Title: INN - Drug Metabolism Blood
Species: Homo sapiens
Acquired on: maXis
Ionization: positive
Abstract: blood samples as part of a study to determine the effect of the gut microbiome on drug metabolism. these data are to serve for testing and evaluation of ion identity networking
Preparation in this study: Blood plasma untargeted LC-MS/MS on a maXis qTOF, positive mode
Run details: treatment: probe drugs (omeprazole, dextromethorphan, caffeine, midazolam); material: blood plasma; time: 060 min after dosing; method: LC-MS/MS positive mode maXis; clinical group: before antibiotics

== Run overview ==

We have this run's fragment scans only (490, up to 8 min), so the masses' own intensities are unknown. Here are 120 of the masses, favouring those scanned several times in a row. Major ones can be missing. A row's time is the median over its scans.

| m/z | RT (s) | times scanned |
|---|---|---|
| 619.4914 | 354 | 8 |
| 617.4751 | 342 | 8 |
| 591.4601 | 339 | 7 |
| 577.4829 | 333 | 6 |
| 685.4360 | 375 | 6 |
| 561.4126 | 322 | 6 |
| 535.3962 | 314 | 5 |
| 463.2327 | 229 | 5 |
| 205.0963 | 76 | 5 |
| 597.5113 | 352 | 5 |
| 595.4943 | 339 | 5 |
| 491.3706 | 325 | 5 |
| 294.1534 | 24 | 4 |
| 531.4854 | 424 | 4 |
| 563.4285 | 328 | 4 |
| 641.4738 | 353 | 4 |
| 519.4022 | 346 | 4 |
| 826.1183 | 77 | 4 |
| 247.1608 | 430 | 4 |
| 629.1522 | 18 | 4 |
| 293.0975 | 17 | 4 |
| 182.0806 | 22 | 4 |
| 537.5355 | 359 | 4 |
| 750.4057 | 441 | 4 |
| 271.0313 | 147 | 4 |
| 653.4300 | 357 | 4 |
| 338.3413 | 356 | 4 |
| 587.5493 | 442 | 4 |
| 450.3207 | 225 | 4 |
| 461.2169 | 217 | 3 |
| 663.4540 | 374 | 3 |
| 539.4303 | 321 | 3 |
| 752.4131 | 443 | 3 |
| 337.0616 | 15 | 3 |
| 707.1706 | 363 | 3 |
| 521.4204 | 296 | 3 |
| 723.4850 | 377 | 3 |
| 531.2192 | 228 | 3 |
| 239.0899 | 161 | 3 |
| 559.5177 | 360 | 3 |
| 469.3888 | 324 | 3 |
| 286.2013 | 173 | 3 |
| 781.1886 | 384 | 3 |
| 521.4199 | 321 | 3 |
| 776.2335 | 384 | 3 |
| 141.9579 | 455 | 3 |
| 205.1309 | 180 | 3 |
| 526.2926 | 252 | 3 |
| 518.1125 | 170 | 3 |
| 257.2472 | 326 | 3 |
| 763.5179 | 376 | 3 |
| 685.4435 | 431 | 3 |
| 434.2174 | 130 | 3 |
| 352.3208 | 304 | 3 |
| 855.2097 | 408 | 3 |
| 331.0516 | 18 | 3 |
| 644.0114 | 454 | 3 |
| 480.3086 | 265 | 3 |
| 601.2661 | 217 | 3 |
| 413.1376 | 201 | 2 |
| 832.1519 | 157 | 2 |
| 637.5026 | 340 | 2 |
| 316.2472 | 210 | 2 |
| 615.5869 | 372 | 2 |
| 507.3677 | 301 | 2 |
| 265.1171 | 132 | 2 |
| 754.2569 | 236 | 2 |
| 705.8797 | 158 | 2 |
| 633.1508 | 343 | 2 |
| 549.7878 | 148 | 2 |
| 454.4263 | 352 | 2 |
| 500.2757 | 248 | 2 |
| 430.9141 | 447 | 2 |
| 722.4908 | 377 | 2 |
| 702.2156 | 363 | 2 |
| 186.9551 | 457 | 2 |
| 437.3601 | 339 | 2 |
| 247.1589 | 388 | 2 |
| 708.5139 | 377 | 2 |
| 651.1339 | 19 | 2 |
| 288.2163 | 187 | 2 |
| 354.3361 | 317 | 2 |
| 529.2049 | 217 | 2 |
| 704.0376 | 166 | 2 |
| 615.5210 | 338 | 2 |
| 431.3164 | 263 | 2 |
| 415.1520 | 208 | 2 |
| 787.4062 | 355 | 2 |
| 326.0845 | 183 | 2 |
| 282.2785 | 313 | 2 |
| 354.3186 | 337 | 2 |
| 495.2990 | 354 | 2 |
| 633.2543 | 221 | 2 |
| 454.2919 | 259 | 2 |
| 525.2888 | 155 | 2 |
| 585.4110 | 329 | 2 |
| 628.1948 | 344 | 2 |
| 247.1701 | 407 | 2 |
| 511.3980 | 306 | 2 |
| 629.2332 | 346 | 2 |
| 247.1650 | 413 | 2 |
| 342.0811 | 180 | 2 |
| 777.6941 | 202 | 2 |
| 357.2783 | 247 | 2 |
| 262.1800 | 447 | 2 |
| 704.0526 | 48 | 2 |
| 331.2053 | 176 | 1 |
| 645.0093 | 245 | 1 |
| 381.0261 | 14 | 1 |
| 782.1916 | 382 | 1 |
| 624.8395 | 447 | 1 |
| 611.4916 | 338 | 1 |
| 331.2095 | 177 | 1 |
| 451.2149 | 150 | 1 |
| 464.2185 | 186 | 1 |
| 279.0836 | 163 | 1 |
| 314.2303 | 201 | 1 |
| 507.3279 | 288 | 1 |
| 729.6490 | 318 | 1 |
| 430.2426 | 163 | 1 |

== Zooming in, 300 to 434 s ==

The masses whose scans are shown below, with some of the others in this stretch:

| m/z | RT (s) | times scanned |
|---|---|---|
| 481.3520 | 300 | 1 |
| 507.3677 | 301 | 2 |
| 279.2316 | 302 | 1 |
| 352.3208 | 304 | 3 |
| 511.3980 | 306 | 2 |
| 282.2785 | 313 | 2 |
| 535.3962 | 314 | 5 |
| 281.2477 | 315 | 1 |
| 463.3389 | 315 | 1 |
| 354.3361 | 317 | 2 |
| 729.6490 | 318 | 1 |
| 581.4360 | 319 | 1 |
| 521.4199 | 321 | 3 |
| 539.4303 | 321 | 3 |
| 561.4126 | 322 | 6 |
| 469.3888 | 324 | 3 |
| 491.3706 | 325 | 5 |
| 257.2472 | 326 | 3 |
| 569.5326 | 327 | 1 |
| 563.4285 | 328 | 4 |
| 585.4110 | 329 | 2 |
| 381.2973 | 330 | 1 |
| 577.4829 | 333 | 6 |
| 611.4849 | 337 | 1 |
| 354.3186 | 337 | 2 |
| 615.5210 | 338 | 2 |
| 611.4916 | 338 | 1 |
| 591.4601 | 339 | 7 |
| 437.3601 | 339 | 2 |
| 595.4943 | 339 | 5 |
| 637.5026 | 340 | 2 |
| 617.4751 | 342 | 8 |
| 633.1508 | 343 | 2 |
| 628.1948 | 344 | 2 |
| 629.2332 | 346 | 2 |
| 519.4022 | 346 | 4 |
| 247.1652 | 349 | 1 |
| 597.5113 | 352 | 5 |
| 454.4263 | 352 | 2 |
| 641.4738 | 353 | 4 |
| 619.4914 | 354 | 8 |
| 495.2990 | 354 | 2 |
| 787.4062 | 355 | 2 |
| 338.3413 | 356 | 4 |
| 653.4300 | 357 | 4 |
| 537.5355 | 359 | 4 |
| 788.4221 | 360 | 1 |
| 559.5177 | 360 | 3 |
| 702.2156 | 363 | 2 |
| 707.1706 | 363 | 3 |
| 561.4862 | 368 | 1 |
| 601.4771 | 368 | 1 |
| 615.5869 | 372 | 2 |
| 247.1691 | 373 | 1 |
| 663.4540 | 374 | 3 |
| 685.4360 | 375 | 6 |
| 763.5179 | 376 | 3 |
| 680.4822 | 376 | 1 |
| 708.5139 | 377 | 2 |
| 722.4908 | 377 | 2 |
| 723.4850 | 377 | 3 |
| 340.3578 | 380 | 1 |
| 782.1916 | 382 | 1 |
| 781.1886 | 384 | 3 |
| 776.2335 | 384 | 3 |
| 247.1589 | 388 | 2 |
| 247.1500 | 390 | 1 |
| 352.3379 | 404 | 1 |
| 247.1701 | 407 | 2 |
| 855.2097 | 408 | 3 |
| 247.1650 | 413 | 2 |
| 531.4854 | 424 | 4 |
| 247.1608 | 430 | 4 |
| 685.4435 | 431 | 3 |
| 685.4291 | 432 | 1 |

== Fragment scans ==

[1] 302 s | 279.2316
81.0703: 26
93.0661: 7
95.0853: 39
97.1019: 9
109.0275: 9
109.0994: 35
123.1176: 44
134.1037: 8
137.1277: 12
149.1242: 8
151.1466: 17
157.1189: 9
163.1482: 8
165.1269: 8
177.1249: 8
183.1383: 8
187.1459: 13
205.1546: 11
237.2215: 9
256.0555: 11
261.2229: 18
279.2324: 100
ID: The ion is C18H31O2+.
Peaks: 279.2324 precursor; 261.2229 C18H29O+ (loss of H2O); 237.2215 C16H29O+ (loss of C2H2O); 183.1383 C11H19O2+ (loss of C7H12); 165.1269 C11H17O+; 163.1482 C12H19+; 151.1466 C11H19+; 123.1176 C9H15+; 109.0994 C8H13+; 109.0275 C6H5O2+; 97.1019 C7H13+; 95.0853 C7H11+; 81.0703 C6H9+

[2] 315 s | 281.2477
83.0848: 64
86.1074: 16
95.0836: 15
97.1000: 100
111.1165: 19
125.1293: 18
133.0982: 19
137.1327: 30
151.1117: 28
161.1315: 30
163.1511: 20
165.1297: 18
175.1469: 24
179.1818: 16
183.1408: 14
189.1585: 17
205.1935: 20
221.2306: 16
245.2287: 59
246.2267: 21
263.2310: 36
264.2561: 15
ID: The ion is C18H33O2+.
Peaks: 245.2287 C18H29+ (loss of 2 H2O); 205.1935 C15H25+ (loss of C3H8O2); 151.1117 C10H15O+; 137.1327 C10H17+; 111.1165 C8H15+; 97.1000 C7H13+; 95.0836 C7H11+; 83.0848 C6H11+

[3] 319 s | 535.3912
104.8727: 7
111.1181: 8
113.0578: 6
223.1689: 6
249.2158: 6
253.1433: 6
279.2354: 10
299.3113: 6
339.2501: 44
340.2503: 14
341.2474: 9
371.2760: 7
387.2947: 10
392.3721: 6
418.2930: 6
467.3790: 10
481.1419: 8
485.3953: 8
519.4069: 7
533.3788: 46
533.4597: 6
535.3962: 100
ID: Formula only (level 4): C29H48F2N6O, [M+H]+.
Peaks: 535.3962 precursor; 485.3953 C28H49N6O+ (loss of CF2); 299.3113 C20H40F+; 279.2354 C13H29F2N4+; 249.2158 C13H27F2N2+; 111.1181 C8H15+

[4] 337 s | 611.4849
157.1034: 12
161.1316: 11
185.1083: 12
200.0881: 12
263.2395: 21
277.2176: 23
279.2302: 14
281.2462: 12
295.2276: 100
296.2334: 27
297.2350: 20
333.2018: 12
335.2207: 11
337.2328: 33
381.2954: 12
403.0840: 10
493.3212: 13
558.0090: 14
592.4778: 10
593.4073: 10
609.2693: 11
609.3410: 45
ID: Best ion formula, uncertain: C36H67O7+. A better scan would help confirm this.

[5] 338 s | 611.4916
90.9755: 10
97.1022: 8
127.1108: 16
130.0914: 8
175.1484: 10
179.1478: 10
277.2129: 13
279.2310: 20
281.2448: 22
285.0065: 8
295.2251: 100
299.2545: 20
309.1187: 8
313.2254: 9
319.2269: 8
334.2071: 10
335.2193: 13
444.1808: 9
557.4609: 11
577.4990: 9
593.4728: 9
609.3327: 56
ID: Best ion formula, uncertain: C36H67O7+. A better scan would help confirm this.
Peaks: 593.4728 C36H65O6+ (loss of H2O); 557.4609 C36H61O4+ (loss of 3 H2O); 335.2193 C20H31O4+; 319.2269 C20H31O3+; 299.2545 C18H35O3+; 295.2251 C18H31O3+; 281.2448 C18H33O2+; 279.2310 C18H31O2+; 175.1484 C13H19+; 127.1108 C8H15O+; 97.1022 C7H13+

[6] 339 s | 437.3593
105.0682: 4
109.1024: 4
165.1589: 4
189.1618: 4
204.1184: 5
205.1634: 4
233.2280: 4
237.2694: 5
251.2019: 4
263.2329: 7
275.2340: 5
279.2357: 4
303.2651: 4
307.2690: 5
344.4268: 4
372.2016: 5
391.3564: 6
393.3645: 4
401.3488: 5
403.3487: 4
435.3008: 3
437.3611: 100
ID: Best ion formula, uncertain: C27H49O4+. A better scan would help confirm this.

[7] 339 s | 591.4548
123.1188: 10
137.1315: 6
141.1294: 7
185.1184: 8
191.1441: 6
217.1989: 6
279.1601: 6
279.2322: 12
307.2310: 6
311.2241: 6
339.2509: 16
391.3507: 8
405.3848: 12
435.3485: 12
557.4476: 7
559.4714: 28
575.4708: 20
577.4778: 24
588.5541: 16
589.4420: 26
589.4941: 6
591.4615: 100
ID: Best ion formula, uncertain: C36H63O6+. A better scan would help confirm this.

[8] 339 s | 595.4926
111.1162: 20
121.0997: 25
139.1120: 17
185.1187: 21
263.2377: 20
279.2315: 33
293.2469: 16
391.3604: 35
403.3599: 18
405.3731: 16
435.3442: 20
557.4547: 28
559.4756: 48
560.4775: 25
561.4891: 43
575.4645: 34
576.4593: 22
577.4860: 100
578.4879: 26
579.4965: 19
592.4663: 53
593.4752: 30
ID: Best ion formula, uncertain: C36H67O6+.
Peaks: 577.4860 C36H65O5+ (loss of H2O); 559.4756 C36H63O4+ (loss of 2 H2O); 435.3442 C27H47O4+; 405.3731 C27H49O2+; 403.3599 C27H47O2+; 391.3604 C26H47O2+; 293.2469 C19H33O2+; 279.2315 C18H31O2+; 263.2377 C18H31O+; 185.1187 C10H17O3+; 139.1120 C9H15O+; 121.0997 C9H13+; 111.1162 C8H15+

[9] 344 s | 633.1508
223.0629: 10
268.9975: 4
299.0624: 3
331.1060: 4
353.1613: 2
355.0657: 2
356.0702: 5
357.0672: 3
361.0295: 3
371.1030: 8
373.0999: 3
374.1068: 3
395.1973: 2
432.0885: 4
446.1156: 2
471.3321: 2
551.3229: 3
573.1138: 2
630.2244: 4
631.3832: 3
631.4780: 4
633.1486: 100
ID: Best ion formula, uncertain: C27H30NaO16+. Another ion of the same compound would help confirm this.
Peaks: 633.1486 precursor; 373.0999 C12H21O13+; 361.0295 C18H10NaO7+; 299.0624 C9H15O11+

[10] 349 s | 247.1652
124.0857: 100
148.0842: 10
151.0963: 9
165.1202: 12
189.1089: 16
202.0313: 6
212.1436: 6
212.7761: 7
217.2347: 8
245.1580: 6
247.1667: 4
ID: The ion is C12H19N6+. A better scan would help confirm this.
Peaks: 247.1667 precursor; 151.0963 C7H11N4+ (loss of C5H8N2); 124.0857 C6H10N3+

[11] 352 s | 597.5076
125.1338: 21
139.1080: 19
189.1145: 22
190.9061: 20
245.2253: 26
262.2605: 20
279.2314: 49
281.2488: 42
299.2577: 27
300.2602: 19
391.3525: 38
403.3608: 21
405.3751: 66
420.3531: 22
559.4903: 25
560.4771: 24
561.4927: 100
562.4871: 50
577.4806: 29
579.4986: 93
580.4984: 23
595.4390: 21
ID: Best ion formula, uncertain: C36H69O6+.
Peaks: 579.4986 C36H67O5+ (loss of H2O); 561.4927 C36H65O4+ (loss of 2 H2O); 559.4903 C33H67O6+ (loss of C3H2); 405.3751 C27H49O2+; 391.3525 C26H47O2+; 299.2577 C18H35O3+; 281.2488 C18H33O2+; 279.2314 C18H31O2+; 245.2253 C18H29+; 125.1338 C9H17+

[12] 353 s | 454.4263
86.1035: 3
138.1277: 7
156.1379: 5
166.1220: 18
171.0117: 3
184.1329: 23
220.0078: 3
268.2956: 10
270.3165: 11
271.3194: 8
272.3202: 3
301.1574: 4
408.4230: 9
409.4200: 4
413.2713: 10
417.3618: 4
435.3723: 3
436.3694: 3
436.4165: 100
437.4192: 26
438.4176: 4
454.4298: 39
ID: Tentatively 10-(octadecylamino)-10-oxodecanoic acid, CCCCCCCCCCCCCCCCCCNC(=O)CCCCCCCCC(=O)O or a related isomer (C28H55NO3, [M+H]+). Class: Fatty Acyls.
Peaks: 454.4298 precursor; 436.4165 C28H54NO2+ (loss of H2O); 408.4230 C27H54NO+ (loss of CH2O2); 270.3165 C18H40N+; 184.1329 C10H18NO2+; 166.1220 C10H16NO+; 156.1379 C9H18NO+; 138.1277 C9H16N+

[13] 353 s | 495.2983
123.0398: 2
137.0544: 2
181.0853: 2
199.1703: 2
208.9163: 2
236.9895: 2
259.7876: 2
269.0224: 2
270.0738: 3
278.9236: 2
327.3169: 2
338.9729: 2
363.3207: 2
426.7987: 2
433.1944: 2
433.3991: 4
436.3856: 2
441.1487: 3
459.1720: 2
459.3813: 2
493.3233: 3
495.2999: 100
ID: The ion is C29H45NaO3P+. Another ion of the same compound would help confirm this.

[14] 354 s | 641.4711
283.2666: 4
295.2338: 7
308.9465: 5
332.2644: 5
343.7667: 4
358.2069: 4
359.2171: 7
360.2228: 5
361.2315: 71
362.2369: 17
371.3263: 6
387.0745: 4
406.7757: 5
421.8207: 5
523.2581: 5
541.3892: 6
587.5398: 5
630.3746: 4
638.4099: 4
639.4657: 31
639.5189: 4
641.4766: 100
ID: Best ion formula, uncertain: C40H65O6+. A better scan would help confirm this.

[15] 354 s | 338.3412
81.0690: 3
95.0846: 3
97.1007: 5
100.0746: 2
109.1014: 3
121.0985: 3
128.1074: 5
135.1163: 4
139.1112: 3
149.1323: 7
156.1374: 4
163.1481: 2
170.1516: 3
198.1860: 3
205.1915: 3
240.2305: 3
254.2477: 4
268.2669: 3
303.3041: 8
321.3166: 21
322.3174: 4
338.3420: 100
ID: Tentatively the lipid FA 22:1 amide (C22H43NO, [M+H]+).
Peaks: 338.3420 precursor; 321.3166 C22H41O+ (loss of NH3); 303.3041 C22H39+ (loss of H2O + NH3); 254.2477 C16H32NO+ (loss of C6H12); 240.2305 C15H30NO+ (loss of C7H14); 198.1860 C12H24NO+; 163.1481 C12H19+; 156.1374 C9H18NO+; 149.1323 C11H17+; 139.1112 C9H15O+; 135.1163 C10H15+; 128.1074 C7H14NO+; 109.1014 C8H13+; 100.0746 C5H10NO+; 97.1007 C7H13+; 95.0846 C7H11+; 81.0690 C6H9+

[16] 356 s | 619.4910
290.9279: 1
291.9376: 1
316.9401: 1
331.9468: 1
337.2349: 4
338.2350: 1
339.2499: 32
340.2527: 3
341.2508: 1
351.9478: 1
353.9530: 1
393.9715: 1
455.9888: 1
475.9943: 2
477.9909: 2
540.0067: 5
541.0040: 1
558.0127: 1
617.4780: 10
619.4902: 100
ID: Best ion formula, uncertain: C36H68NaO6+. Another ion of the same compound would help confirm this.

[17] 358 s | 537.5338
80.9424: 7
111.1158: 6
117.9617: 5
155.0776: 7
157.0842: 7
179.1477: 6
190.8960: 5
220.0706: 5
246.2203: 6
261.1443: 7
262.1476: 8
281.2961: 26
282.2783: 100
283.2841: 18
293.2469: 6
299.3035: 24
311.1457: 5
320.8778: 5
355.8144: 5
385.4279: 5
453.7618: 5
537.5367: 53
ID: Best ion formula, uncertain: C34H69N2O2+.
Candidates for C34H68N2O2 [M+H]+, with the chance of each: 0.38 N-[2-(hexadecanoylamino)ethyl]hexadecanamide, CCCCCCCCCCCCCCCC(=O)NCCNC(=O)CCCCCCCCCCCCCCC; 0.62 none of these
Peaks: 537.5367 precursor; 299.3035 C18H39N2O+; 293.2469 C19H33O2+; 282.2783 C18H36NO+; 281.2961 C18H37N2+; 246.2203 C17H28N+; 111.1158 C8H15+

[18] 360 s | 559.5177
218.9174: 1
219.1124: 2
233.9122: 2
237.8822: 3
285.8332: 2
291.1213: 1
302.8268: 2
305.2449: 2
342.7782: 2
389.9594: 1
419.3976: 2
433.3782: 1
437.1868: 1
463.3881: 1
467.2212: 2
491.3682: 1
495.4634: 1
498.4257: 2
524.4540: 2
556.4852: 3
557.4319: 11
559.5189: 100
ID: Best ion formula, uncertain: C34H68N2NaO2+. Another ion of the same compound would help confirm this.

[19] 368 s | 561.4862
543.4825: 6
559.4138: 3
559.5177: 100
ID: Best ion formula, uncertain: C36H65O4+. A better scan would help confirm this. Much of the strong signal is not assigned to this ion.

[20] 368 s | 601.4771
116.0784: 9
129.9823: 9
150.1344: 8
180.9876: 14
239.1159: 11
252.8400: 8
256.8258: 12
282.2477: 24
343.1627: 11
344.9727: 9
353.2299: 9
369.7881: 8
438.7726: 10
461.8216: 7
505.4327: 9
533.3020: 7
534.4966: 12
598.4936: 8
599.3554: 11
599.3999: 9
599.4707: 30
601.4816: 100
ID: Best ion formula, uncertain: C38H65O5+. A better scan would help confirm this.

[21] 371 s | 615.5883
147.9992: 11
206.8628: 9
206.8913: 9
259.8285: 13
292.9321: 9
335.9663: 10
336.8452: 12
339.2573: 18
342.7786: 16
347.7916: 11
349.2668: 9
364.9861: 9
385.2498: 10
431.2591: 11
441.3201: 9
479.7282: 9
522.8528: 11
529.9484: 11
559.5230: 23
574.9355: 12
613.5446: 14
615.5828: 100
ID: Best ion formula, uncertain: C38H76N2NaO2+. Another ion of the same compound would help confirm this. Much of the strong signal is not assigned to this ion.

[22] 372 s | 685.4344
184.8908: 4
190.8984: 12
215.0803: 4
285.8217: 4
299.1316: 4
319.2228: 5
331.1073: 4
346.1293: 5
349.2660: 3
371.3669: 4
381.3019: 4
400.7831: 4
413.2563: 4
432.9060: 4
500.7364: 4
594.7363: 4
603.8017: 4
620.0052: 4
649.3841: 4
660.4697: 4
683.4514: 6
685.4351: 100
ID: The ion is C42H63NaO4P+. Another ion of the same compound would help confirm this.

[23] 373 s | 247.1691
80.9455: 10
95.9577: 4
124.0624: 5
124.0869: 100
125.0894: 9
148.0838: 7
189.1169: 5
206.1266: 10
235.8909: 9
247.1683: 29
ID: Best ion formula, uncertain: C12H19N6+. A better scan would help confirm this.
Peaks: 247.1683 precursor; 124.0869 C6H10N3+

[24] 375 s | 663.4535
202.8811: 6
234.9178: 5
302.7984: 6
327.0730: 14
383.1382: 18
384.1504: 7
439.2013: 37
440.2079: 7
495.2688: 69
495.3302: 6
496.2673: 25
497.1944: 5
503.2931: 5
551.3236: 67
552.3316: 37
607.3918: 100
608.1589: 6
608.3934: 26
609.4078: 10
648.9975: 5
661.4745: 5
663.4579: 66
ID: Tentative: Tris(2,4-di-tert-butylphenyl)phosphate (C42H63O4P, [M+H]+), CC(C)(C)c1ccc(OP(=O)(Oc2ccc(C(C)(C)C)cc2C(C)(C)C)Oc2ccc(C(C)(C)C)cc2C(C)(C)C)c(C(C)(C)C)c1, or a close isomer. Class: Organic acids and derivatives > Organic phosphoric acids and derivatives.
Peaks: 663.4579 precursor; 607.3918 C38H56O4P+ (loss of C4H8); 495.2688 C30H40O4P+; 439.2013 C26H32O4P+; 383.1382 C22H24O4P+

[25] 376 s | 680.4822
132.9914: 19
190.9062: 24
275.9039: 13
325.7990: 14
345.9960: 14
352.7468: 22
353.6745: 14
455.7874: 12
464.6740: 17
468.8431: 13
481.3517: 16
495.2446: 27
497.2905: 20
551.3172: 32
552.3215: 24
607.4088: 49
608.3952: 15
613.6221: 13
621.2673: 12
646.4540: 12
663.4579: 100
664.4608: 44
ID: Elutes with scan 24, and the two masses fit one molecule, C42H63O4P, as [M+H]+ there and [M+NH4]+ here. That would make the ion C42H67NO4P+.

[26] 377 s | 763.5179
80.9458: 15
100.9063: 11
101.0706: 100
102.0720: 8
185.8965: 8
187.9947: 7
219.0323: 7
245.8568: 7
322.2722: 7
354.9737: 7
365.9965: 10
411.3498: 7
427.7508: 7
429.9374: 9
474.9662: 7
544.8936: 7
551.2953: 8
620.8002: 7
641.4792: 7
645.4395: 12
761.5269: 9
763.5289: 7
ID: Best ion formula, uncertain: C42H77NaO8P+. Another ion of the same compound would help confirm this. Much of the strong signal is not assigned to this ion.

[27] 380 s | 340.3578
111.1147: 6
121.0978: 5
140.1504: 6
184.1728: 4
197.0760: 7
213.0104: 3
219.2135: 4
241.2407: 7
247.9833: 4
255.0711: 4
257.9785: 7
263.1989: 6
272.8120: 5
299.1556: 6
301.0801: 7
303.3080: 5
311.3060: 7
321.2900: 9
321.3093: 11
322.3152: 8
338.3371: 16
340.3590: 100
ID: Best ion formula, uncertain: C22H46NO+. A better scan would help confirm this.

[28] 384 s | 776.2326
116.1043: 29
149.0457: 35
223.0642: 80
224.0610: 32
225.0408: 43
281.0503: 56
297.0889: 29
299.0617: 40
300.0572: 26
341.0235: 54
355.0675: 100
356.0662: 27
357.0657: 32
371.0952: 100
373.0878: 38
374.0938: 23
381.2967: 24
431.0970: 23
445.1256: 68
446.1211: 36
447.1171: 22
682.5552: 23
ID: Not annotated.

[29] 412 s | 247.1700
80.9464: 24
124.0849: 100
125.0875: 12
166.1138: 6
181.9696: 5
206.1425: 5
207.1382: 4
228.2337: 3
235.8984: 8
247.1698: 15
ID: Best ion formula, uncertain: C16H23O2+. A better scan would help confirm this. Much of the strong signal is not assigned to this ion.

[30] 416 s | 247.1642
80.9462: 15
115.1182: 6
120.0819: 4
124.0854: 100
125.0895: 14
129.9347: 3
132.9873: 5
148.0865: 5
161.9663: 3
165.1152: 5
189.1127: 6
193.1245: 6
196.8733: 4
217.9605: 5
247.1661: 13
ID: Best ion formula, uncertain: C12H19N6+. A better scan would help confirm this.
Peaks: 247.1661 precursor; 189.1127 C10H13N4+ (loss of C2H6N2); 165.1152 C8H13N4+ (loss of C4H6N2); 148.0865 C8H10N3+ (loss of C4H9N3); 124.0854 C6H10N3+; 120.0819 C8H10N+

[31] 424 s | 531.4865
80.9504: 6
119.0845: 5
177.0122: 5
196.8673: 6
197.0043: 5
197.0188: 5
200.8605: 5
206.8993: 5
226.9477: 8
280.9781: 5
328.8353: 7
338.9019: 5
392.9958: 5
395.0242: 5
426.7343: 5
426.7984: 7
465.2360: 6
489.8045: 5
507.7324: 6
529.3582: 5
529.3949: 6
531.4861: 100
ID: The ion is C32H64N2NaO2+. Another ion of the same compound would help confirm this.

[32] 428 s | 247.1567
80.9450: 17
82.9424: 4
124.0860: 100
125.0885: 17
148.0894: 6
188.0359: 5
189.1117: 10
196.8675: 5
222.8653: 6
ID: Formula candidates: C13H19N4O+ 0.10.

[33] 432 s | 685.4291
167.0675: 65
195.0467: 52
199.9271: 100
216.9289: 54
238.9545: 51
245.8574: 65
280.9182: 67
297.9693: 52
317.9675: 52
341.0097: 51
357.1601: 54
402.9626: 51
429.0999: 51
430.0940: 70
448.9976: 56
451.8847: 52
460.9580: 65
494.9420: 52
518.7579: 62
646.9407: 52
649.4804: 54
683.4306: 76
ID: Reads as siloxane background ion. A better scan would help confirm this.

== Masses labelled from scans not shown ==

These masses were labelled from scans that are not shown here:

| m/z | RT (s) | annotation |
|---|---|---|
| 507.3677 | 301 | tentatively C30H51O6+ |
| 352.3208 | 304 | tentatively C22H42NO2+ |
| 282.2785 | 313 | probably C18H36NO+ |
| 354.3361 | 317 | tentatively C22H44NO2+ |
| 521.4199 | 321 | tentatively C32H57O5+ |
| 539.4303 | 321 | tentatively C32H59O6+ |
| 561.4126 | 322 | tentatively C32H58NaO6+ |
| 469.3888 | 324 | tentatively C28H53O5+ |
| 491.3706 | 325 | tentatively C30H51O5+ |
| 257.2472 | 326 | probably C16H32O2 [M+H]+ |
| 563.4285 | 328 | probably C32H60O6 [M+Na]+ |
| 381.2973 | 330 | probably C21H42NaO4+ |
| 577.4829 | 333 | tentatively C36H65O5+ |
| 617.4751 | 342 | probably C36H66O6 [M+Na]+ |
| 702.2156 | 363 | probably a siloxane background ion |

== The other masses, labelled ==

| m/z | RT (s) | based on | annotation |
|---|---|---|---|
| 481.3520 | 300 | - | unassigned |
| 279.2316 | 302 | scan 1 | C18H31O2+ |
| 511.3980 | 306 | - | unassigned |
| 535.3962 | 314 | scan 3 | probably C29H48F2N6O [M+H]+ |
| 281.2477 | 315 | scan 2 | C18H33O2+ |
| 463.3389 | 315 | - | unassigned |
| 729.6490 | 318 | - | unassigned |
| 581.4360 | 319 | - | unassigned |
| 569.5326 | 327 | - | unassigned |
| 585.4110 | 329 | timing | probably [M+2Na-H]+ of the molecule that gives 563.4285 (C32H60O6) |
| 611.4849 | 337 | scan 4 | tentatively C36H67O7+ |
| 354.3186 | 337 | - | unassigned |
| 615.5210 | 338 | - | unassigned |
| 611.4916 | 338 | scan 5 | tentatively C36H67O7+ |
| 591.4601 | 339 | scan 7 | tentatively C36H63O6+ |
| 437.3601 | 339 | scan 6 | tentatively C27H49O4+ |
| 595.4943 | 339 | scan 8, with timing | probably [M+H]+ of the molecule that gives 617.4751 (C36H66O6) |
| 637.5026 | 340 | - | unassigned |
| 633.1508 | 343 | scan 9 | tentatively C27H30NaO16+ |
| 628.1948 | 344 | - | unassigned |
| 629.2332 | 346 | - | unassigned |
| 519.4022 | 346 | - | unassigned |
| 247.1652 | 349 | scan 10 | probably C12H19N6+ |
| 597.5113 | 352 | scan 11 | tentatively C36H69O6+ |
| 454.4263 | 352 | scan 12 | tentatively 10-(octadecylamino)-10-oxodecanoic acid or an isomer, C28H55NO3 [M+H]+, usually a lab contaminant |
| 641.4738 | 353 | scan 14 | tentatively C40H65O6+ |
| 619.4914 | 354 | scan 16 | tentatively C36H68NaO6+ |
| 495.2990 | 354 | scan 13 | probably C29H45NaO3P+ |
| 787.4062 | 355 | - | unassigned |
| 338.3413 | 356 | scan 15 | tentatively FA 22:1 amide, C22H43NO [M+H]+, usually a lab contaminant |
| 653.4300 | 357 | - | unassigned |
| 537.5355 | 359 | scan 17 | tentatively C34H69N2O2+ |
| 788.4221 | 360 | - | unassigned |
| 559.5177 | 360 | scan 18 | tentatively C34H68N2NaO2+ |
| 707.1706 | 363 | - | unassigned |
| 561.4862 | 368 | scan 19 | tentatively C36H65O4+ (the spectrum may be mixed) |
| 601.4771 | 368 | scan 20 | tentatively C38H65O5+ |
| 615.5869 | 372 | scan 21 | tentatively C38H76N2NaO2+ (the spectrum may be mixed) |
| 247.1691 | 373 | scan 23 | tentatively C12H19N6+ |
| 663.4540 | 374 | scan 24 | tentatively Tris(2,4-di-tert-butylphenyl)phosphate or an isomer, C42H63O4P [M+H]+, usually a lab contaminant |
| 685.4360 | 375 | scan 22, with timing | probably [M+Na]+ of the molecule that gives 663.4540 (tentatively Tris(2,4-di-tert-butylphenyl)phosphate or an isomer), usually a lab contaminant |
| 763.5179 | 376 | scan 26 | tentatively C42H77NaO8P+ (the spectrum may be mixed) |
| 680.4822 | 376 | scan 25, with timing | probably [M+NH4]+ of the molecule that gives 663.4540 (tentatively Tris(2,4-di-tert-butylphenyl)phosphate or an isomer), usually a lab contaminant |
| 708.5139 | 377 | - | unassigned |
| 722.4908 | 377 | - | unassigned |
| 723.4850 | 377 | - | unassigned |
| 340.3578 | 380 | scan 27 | tentatively C22H46NO+ |
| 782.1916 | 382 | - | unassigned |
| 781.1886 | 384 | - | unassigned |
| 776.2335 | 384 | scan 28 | unassigned |
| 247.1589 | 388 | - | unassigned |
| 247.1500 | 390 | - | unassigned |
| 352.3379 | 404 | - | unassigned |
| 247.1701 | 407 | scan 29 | tentatively C16H23O2+ (the spectrum may be mixed) |
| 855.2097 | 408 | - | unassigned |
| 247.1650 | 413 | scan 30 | tentatively C12H19N6+ |
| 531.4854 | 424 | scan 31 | probably C32H64N2NaO2+ |
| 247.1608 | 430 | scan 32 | unassigned |
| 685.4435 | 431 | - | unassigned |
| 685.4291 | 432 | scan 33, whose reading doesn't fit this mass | unassigned |

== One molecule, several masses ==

- At 328 s, 2 masses probably come from one molecule, C32H60O6: 563.4285 [M+Na]+ and 585.4110 [M+2Na-H]+.
- At 342 s, 2 masses probably come from one molecule, C36H66O6: 617.4751 [M+Na]+ and 595.4943 [M+H]+.
- At 374 s, 3 masses probably come from one molecule, tentatively Tris(2,4-di-tert-butylphenyl)phosphate or an isomer (C42H63O4P), usually a lab contaminant: 663.4540 [M+H]+, 685.4360 [M+Na]+ and 680.4822 [M+NH4]+.